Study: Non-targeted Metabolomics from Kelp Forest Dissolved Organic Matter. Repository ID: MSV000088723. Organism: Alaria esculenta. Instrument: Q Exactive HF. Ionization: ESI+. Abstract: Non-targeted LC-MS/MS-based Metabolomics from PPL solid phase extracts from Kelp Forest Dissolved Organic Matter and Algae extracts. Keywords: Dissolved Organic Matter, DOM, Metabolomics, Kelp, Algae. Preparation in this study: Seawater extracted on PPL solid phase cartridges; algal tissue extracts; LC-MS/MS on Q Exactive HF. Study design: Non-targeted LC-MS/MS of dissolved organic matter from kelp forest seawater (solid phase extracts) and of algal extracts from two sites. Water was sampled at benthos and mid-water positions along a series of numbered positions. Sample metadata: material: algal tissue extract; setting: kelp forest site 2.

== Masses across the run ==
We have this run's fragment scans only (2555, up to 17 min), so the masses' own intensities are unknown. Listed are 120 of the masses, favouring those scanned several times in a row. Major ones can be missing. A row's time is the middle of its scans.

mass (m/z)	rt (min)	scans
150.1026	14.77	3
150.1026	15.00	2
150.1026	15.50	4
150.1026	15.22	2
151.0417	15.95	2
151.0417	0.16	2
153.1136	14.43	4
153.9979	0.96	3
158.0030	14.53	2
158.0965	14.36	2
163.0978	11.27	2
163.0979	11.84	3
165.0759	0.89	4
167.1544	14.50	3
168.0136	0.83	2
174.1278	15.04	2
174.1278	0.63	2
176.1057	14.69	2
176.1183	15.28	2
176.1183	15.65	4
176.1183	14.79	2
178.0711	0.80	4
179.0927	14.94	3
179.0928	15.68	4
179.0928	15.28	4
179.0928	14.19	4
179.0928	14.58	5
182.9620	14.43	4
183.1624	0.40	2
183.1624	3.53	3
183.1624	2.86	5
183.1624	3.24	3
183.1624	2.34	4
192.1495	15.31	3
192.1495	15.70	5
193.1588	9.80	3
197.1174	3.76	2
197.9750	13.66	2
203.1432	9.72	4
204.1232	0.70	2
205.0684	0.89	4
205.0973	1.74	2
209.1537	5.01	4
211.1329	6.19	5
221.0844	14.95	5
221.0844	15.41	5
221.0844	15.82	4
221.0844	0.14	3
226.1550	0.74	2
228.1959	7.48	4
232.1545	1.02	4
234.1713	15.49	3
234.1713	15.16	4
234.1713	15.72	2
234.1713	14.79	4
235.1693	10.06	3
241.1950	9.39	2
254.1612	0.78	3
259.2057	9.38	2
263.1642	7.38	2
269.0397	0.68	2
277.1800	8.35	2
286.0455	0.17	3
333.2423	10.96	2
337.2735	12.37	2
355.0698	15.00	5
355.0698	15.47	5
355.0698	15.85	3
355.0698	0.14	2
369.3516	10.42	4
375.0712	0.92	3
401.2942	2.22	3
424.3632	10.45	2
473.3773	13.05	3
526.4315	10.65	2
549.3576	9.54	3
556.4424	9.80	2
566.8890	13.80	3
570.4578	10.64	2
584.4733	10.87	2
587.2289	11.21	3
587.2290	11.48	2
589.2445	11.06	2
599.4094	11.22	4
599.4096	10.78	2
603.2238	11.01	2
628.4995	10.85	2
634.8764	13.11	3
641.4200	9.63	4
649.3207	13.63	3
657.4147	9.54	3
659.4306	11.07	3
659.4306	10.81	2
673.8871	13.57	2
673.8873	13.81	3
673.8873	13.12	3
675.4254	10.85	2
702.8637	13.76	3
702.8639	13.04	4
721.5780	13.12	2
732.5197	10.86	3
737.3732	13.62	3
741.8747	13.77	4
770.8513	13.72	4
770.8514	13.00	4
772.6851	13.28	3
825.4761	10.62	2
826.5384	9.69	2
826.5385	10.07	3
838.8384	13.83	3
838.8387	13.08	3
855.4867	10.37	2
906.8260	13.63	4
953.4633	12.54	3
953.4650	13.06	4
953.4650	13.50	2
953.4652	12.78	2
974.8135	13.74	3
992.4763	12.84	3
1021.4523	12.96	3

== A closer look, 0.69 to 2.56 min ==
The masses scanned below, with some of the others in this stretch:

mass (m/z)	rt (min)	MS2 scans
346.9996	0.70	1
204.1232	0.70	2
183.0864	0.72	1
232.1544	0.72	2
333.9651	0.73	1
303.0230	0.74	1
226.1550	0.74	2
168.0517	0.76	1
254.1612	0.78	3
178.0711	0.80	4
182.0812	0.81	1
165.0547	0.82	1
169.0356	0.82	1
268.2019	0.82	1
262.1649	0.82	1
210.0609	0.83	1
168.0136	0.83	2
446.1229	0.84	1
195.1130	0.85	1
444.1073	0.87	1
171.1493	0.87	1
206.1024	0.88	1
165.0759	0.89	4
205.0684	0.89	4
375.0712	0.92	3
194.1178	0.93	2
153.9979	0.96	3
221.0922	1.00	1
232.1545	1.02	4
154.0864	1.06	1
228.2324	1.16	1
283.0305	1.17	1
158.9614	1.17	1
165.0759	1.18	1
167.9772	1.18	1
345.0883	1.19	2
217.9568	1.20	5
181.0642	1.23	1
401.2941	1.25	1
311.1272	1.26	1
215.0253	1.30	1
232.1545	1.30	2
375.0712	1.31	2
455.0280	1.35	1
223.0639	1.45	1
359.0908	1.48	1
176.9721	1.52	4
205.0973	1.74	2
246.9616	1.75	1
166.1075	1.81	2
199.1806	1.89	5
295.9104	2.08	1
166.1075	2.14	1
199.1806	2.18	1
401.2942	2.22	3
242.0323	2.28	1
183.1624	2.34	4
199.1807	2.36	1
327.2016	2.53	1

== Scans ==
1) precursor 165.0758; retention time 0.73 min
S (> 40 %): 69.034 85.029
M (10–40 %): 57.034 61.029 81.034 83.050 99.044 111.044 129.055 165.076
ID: The ion is C6H13O5+. (p = 1.00). Likely class: Organooxygen compounds.
Assigned peaks: 57.034 C3H5O+ | 61.029 C2H5O2+ | 69.034 C4H5O+ | 81.034 C5H5O+ | 83.050 C5H7O+ | 85.029 C4H5O2+ | 99.044 C5H7O2+ | 111.044 C6H7O2+ (3 H2O lost) | 129.055 C6H9O3+ (2 H2O lost) | 165.076 C6H13O5+ (precursor)

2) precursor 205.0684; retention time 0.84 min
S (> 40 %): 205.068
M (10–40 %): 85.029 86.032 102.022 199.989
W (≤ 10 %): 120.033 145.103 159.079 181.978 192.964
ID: Ion formula probably C6H14NaO6+. This scan alone may not settle the call.

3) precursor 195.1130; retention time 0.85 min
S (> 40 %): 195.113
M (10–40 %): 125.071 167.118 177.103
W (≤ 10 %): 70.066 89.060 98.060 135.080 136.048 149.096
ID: The ion is C10H15N2O2+. (p = 0.99). Likely class: Carboxylic acids and derivatives.
Assigned peaks: 70.066 C4H8N+ | 98.060 C5H8NO+ (C5H7NO lost) | 125.071 C6H9N2O+ (C4H6O lost) | 135.080 C9H11O+ (CH4N2O lost) | 167.118 C9H15N2O+ (CO lost) | 177.103 C10H13N2O+ (H2O lost) | 195.113 C10H15N2O2+ (precursor)

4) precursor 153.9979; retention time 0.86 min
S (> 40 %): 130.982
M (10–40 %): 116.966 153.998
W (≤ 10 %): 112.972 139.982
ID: Reads as inorganic or metal-containing ion. (p = 0.80)

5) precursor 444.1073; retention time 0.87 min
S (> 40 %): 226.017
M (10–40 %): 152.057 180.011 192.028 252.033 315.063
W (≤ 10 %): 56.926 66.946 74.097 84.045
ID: Small ions: 84.045 C4H6NO+, 74.097 C4H12N+.

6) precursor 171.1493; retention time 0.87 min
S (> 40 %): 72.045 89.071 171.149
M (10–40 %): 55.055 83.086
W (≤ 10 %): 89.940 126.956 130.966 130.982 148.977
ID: Likely formula C9H18N2O ([M+H]+, ion C9H19N2O+). (p = 0.89).
Structure candidates for C9H18N2O [M+H]+, most likely first: 3-Cyclohexyl-1,1-dimethylurea, CN(C)C(=O)NC1CCCCC1: 14% | not listed: 86%
Assigned peaks: 55.055 C4H7+ | 72.045 C3H6NO+ (C6H13N lost) | 83.086 C6H11+ (C3H8N2O lost) | 89.071 C3H9N2O+ (C6H10 lost) | 171.149 C9H19N2O+ (precursor)

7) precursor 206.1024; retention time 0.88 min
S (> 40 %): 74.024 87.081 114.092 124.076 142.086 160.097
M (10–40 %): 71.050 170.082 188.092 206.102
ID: Likely formula C8H15NO5 ([M+H]+, ion C8H16NO5+). (p = 0.95). Likely class: Carboxylic acids and derivatives.
Assigned peaks: 71.050 C4H7O+ | 74.024 C2H4NO2+ | 87.081 C5H11O+ | 114.092 C6H12NO+ (C2H4O4 lost) | 124.076 C7H10NO+ | 142.086 C7H12NO2+ (CH2O2 + H2O lost) | 160.097 C7H14NO3+ (CH2O2 lost) | 170.082 C8H12NO3+ (2 H2O lost) | 188.092 C8H14NO4+ (H2O lost) | 206.102 C8H16NO5+ (precursor)

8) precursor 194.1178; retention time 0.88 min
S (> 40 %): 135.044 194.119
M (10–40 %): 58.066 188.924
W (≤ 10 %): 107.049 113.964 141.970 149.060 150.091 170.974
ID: [M]+ of C11H16NO2; best candidate, uncertain: (4-carboxyphenyl)methyl-trimethylazanium, C[N+](C)(C)Cc1ccc(C(=O)O)cc1. (p = 0.56).
Structure candidates for C11H16NO2 [M]+, most likely first: (4-carboxyphenyl)methyl-trimethylazanium, C[N+](C)(C)Cc1ccc(C(=O)O)cc1: 56% | (3-carboxyphenyl)methyl-trimethylazanium, C[N+](C)(C)Cc1cccc(C(=O)O)c1: 6% | not listed: 38%
Assigned peaks: 58.066 C3H8N+ | 107.049 C7H7O+ (C4H9NO lost) | 135.044 C8H7O2+ (C3H9N lost) | 150.091 C9H12NO+ (C2H4O lost) | 194.119 C11H16NO2+ (precursor)

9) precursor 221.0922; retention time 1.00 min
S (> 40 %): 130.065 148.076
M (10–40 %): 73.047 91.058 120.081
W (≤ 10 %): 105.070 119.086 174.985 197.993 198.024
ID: Likely formula C11H12N2O3 ([M+H]+, ion C11H13N2O3+). (p = 0.83).
Assigned peaks: 105.070 C8H9+ | 119.086 C9H11+ | 120.081 C8H10N+ | 130.065 C9H8N+ (C2H5NO3 lost) | 148.076 C9H10NO+ (C2H3NO2 lost)

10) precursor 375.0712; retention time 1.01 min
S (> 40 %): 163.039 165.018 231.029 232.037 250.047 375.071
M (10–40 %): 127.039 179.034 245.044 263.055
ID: Likely formula C18H14O9 ([M+H]+, ion C18H15O9+). (p = 1.00).
Assigned peaks: 127.039 C6H7O3+ | 163.039 C9H7O3+ | 165.018 C8H5O4+ | 179.034 C9H7O4+ | 231.029 C12H7O5+ | 232.037 C12H8O5+• | 250.047 C12H10O6+• | 263.055 C13H11O6+ | 375.071 C18H15O9+ (precursor)

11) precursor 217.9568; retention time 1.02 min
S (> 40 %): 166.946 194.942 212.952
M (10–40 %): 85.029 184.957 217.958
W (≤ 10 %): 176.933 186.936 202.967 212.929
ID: Reads as inorganic or metal-containing ion. (p = 0.80)

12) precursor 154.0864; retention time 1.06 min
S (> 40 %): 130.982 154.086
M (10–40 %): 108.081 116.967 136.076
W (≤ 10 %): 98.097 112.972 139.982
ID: The ion is C8H12NO2+. This scan alone may not settle the call.

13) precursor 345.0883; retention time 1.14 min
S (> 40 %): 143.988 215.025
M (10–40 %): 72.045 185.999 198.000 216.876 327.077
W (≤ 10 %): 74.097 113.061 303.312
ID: Formula candidates: C15H18N2NaO4S+, score 0.14; C11H22ClN2O6S+, score 0.10. Small ions: 74.097 C4H12N+, 72.045 C3H6NO+.

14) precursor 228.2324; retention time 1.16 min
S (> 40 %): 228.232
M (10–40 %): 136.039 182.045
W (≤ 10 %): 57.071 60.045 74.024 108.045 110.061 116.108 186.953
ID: Ion formula probably C14H30NO+. This spectrum alone may not be enough to confirm it.

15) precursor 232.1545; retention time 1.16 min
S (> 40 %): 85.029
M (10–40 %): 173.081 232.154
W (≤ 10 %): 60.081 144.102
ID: C11H22NO4, seen as [M]+: CAR 4:0. (acylcarnitine).
Assigned peaks: 60.081 C3H10N+ | 85.029 C4H5O2+ | 144.102 C7H14NO2+ (C4H8O2 lost) | 173.081 C8H13O4+ (C3H9N lost) | 232.154 C11H22NO4+ (precursor)

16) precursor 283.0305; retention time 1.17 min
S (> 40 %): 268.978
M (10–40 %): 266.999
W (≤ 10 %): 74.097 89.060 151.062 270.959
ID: Reads as inorganic or metal-containing ion. (p = 0.80)

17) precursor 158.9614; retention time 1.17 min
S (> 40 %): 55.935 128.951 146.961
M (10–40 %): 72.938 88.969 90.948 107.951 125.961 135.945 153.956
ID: Reads as salt cluster ion. (p = 0.80)

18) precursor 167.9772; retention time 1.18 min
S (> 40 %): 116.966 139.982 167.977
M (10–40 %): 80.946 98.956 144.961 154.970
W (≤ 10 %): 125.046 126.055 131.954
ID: Reads as inorganic or metal-containing ion. (p = 0.80)

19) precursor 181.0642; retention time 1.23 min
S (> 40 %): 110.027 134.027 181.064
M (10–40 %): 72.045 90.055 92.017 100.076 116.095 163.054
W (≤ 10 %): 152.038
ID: The ion is C5H13N2O3S+. (p = 0.98).
Assigned peaks: 72.045 C3H6NO+ | 90.055 C3H8NO2+ (C2H5NOS lost) | 92.017 C2H6NOS+ (C3H7NO2 lost) | 100.076 C5H10NO+ (H3NO2S lost) | 110.027 C2H8NO2S+ (C3H5NO lost) | 134.027 C4H8NO2S+ (CH5NO lost) | 152.038 C4H10NO3S+ (CH3N lost) | 163.054 C5H11N2O2S+ (H2O lost) | 181.064 C5H13N2O3S+ (precursor)

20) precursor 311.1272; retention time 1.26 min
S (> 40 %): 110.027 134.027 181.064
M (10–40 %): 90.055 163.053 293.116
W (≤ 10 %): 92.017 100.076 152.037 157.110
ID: Likely formula C11H22N2O6S ([M+H]+, ion C11H23N2O6S+). (p = 0.99). Likely class: Carboxylic acids and derivatives.
Structure candidates for C11H22N2O6S [M+H]+, most likely first: CC(C)(CO)C(O)C(=O)NCCC(=O)NCCS(=O)O (in silico): 20% | not listed: 80%
Assigned peaks: 90.055 C3H8NO2+ | 92.017 C2H6NOS+ | 100.076 C5H10NO+ | 110.027 C2H8NO2S+ | 134.027 C4H8NO2S+ | 163.053 C5H11N2O2S+ | 181.064 C5H13N2O3S+

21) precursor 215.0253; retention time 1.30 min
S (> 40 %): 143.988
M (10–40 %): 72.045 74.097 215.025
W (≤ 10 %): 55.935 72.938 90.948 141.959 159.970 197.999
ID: Reads as inorganic or metal-containing ion. (p = 0.80)

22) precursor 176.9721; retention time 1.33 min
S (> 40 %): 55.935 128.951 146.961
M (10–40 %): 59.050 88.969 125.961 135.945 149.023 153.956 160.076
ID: Reads as inorganic or metal-containing ion. (p = 0.80)

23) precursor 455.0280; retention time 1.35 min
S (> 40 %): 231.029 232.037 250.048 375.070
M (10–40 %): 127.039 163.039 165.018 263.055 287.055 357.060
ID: Ion formula probably C18H15O12S+. (p = 0.74).
Assigned peaks: 127.039 C6H7O3+ | 163.039 C9H7O3+ | 165.018 C8H5O4+ | 231.029 C12H7O5+ | 232.037 C12H8O5+• | 250.048 C12H10O6+• | 263.055 C13H11O6+

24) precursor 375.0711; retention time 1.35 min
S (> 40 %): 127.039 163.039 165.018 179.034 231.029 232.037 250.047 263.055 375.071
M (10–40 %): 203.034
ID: Likely formula C18H14O9 ([M+H]+, ion C18H15O9+). (p = 1.00).
Assigned peaks: 127.039 C6H7O3+ | 163.039 C9H7O3+ | 165.018 C8H5O4+ | 179.034 C9H7O4+ | 203.034 C11H7O4+ | 231.029 C12H7O5+ | 232.037 C12H8O5+• | 250.047 C12H10O6+• | 263.055 C13H11O6+ | 375.071 C18H15O9+ (precursor)

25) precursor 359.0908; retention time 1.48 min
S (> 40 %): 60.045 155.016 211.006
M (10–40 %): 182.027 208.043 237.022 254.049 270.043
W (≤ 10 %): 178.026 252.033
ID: Likely formula C14H18N2O7S ([M+H]+, ion C14H19N2O7S+). (p = 0.80).
Structure candidates for C14H18N2O7S [M+H]+, most likely first: CC(=O)NC(Cc1cc(O)c(O)c(SCC(N)C(=O)O)c1)C(=O)O (in silico): 11% | CC(=O)NC(Cc1ccc(O)c(O)c1SCC(N)C(=O)O)C(=O)O (in silico): 4% | not listed: 85%
Assigned peaks: 60.045 C2H6NO+ | 155.016 C7H7O2S+ | 182.027 C8H8NO2S+ | 208.043 C10H10NO2S+ | 211.006 C9H7O4S+ | 237.022 C11H9O4S+ | 252.033 C11H10NO4S+ | 254.049 C11H12NO4S+ | 270.043 C11H12NO5S+ (C3H7NO2 lost)

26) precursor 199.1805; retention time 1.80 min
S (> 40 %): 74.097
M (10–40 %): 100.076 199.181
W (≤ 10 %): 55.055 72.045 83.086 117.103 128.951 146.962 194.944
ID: Likely formula C11H22N2O ([M+H]+, ion C11H23N2O+). (p = 0.95). Likely class: Organic carbonic acids and derivatives.
Structure candidates for C11H22N2O [M+H]+, most likely first: 3-cyclohexyl-1,1-diethylurea, CCN(CC)C(=O)NC1CCCCC1: 20% | not listed: 80%
Assigned peaks: 72.045 C3H6NO+ | 74.097 C4H12N+ | 83.086 C6H11+ | 100.076 C5H10NO+ (C6H13N lost) | 199.181 C11H23N2O+ (precursor)

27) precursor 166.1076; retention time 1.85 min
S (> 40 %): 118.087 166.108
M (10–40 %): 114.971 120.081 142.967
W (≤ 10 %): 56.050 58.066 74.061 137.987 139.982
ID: The ion is C6H16NO4+. (p = 1.00).
Structure candidates for C6H15NO4 [M+H]+, most likely first: 2-hydroxy-N,N-bis(2-hydroxyethyl)ethanamine oxide, [O-][N+](CCO)(CCO)CCO: 45% | not listed: 55%
Assigned peaks: 56.050 C3H6N+ | 58.066 C3H8N+ | 74.061 C3H8NO+ (C3H8O3 lost) | 118.087 C5H12NO2+ (CH4O2 lost) | 166.108 C6H16NO4+ (precursor)

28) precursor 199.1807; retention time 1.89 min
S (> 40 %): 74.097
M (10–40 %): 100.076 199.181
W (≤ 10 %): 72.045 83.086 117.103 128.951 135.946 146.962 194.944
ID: Likely formula C11H22N2O ([M+H]+, ion C11H23N2O+). (p = 0.95). Likely class: Organic carbonic acids and derivatives.
Structure candidates for C11H22N2O [M+H]+, most likely first: 3-cyclohexyl-1,1-diethylurea, CCN(CC)C(=O)NC1CCCCC1: 20% | not listed: 80%
Assigned peaks: 72.045 C3H6NO+ | 74.097 C4H12N+ | 83.086 C6H11+ | 100.076 C5H10NO+ (C6H13N lost) | 199.181 C11H23N2O+ (precursor)

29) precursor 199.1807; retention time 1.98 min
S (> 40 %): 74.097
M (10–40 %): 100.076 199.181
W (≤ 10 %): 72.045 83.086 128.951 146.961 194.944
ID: Likely formula C11H22N2O ([M+H]+, ion C11H23N2O+). (p = 0.97). Likely class: Organic carbonic acids and derivatives.
Structure candidates for C11H22N2O [M+H]+, most likely first: 3-cyclohexyl-1,1-diethylurea, CCN(CC)C(=O)NC1CCCCC1: 45% | not listed: 55%
Assigned peaks: 72.045 C3H6NO+ | 74.097 C4H12N+ | 83.086 C6H11+ | 100.076 C5H10NO+ (C6H13N lost) | 199.181 C11H23N2O+ (precursor)

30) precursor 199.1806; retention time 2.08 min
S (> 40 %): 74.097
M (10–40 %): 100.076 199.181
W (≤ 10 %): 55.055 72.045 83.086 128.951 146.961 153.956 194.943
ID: Likely formula C11H22N2O ([M+H]+, ion C11H23N2O+). (p = 0.95). Likely class: Organic carbonic acids and derivatives.
Structure candidates for C11H22N2O [M+H]+, most likely first: 3-cyclohexyl-1,1-diethylurea, CCN(CC)C(=O)NC1CCCCC1: 20% | not listed: 80%
Assigned peaks: 55.055 C4H7+ | 72.045 C3H6NO+ | 74.097 C4H12N+ | 83.086 C6H11+ | 100.076 C5H10NO+ (C6H13N lost) | 199.181 C11H23N2O+ (precursor)

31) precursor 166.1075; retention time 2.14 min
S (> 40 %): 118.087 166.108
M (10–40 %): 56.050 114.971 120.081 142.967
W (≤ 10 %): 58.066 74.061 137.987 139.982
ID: The ion is C6H16NO4+. (p = 1.00).
Structure candidates for C6H15NO4 [M+H]+, most likely first: 2-hydroxy-N,N-bis(2-hydroxyethyl)ethanamine oxide, [O-][N+](CCO)(CCO)CCO: 45% | not listed: 55%
Assigned peaks: 56.050 C3H6N+ | 58.066 C3H8N+ | 74.061 C3H8NO+ (C3H8O3 lost) | 118.087 C5H12NO2+ (CH4O2 lost) | 166.108 C6H16NO4+ (precursor)

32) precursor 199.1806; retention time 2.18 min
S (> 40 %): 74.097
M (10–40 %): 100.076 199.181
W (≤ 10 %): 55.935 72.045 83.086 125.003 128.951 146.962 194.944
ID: Likely formula C11H22N2O ([M+H]+, ion C11H23N2O+). (p = 0.97). Likely class: Organic carbonic acids and derivatives.
Structure candidates for C11H22N2O [M+H]+, most likely first: 3-cyclohexyl-1,1-diethylurea, CCN(CC)C(=O)NC1CCCCC1: 45% | not listed: 55%
Assigned peaks: 72.045 C3H6NO+ | 74.097 C4H12N+ | 83.086 C6H11+ | 100.076 C5H10NO+ (C6H13N lost) | 199.181 C11H23N2O+ (precursor)

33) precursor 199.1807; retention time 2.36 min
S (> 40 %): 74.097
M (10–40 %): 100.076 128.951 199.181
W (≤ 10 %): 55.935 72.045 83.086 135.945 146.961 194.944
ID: Likely formula C11H22N2O ([M+H]+, ion C11H23N2O+). (p = 0.96). Likely class: Organic carbonic acids and derivatives.
Structure candidates for C11H22N2O [M+H]+, most likely first: 3-cyclohexyl-1,1-diethylurea, CCN(CC)C(=O)NC1CCCCC1: 45% | not listed: 55%
Assigned peaks: 72.045 C3H6NO+ | 74.097 C4H12N+ | 83.086 C6H11+ | 100.076 C5H10NO+ (C6H13N lost) | 199.181 C11H23N2O+ (precursor)

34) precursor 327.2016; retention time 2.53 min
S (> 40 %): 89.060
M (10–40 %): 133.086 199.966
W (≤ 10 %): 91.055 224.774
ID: [M+H]+ of C14H30O8: heptaethylene glycol, OCCOCCOCCOCCOCCOCCOCCO. (p = 0.97). Likely class: Organooxygen compounds.
Structure candidates for C14H30O8 [M+H]+, most likely first: heptaethylene glycol, OCCOCCOCCOCCOCCOCCOCCO: 97% | not listed: 3%
Assigned peaks: 89.060 C4H9O2+ | 91.055 C7H7+ | 133.086 C6H13O3+

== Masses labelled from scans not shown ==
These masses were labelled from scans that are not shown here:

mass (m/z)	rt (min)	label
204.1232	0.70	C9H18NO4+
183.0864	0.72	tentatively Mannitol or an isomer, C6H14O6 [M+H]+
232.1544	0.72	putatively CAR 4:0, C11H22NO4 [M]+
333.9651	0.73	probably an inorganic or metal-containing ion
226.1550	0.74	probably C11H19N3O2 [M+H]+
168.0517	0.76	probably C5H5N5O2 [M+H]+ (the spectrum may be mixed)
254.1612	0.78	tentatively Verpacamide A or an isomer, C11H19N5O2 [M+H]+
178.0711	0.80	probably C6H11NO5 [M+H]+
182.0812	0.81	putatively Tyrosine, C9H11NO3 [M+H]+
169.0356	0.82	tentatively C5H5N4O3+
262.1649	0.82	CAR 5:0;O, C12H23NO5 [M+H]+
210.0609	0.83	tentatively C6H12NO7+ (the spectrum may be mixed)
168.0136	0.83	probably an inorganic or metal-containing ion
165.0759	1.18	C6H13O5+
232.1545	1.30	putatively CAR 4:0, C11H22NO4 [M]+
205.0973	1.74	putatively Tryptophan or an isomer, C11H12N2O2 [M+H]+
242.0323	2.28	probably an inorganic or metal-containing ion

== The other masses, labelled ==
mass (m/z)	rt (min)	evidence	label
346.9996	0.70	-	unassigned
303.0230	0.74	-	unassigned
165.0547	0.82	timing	probably [M+H-NH3]+ of the molecule that gives 182.0812 (putatively Tyrosine)
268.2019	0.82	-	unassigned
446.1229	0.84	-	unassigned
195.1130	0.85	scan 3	C10H15N2O2+
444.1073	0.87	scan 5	unassigned
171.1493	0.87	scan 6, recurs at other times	probably C9H18N2O [M+H]+ (perhaps background, or a peak's tail)
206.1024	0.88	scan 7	probably C8H15NO5 [M+H]+
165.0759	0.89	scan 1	C6H13O5+
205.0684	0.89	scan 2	tentatively C6H14NaO6+
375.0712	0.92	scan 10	probably C18H14O9 [M+H]+
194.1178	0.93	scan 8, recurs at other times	tentatively (4-carboxyphenyl)methyl-trimethylazanium, C11H16NO2 [M]+, usually a lab contaminant (perhaps background, or a peak's tail)
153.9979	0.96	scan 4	probably an inorganic or metal-containing ion
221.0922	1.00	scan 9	probably C11H12N2O3 [M+H]+
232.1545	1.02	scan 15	putatively CAR 4:0, C11H22NO4 [M]+
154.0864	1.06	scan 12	probably C8H12NO2+
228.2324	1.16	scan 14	tentatively C14H30NO+
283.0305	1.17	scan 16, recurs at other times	probably an inorganic or metal-containing ion (perhaps background, or a peak's tail)
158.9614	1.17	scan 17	probably a salt cluster ion
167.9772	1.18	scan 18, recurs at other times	probably an inorganic or metal-containing ion (perhaps background, or a peak's tail)
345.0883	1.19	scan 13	unassigned
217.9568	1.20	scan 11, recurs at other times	probably an inorganic or metal-containing ion (perhaps background, or a peak's tail)
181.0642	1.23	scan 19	C5H13N2O3S+
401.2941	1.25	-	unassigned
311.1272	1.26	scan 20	probably C11H22N2O6S [M+H]+
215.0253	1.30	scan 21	probably an inorganic or metal-containing ion
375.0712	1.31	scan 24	probably C18H14O9 [M+H]+
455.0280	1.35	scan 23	tentatively C18H15O12S+
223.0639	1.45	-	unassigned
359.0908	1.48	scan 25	probably C14H18N2O7S [M+H]+
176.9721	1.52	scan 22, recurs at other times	probably an inorganic or metal-containing ion (perhaps background, or a peak's tail)
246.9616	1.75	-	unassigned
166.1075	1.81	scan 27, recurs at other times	C6H16NO4+ (perhaps background, or a peak's tail)
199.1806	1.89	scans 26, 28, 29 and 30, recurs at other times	probably C11H22N2O [M+H]+ (perhaps background, or a peak's tail)
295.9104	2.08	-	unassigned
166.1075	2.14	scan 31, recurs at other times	C6H16NO4+ (perhaps background, or a peak's tail)
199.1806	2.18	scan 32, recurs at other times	probably C11H22N2O [M+H]+ (perhaps background, or a peak's tail)
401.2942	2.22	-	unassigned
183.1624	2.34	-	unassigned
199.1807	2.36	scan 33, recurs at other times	probably C11H22N2O [M+H]+ (perhaps background, or a peak's tail)
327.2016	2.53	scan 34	heptaethylene glycol, C14H30O8 [M+H]+, usually a lab contaminant

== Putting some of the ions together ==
- At 0.81 min, 2 masses probably come from one molecule, putatively Tyrosine (C9H11NO3): 182.0812 [M+H]+ and 165.0547 [M+H-NH3]+.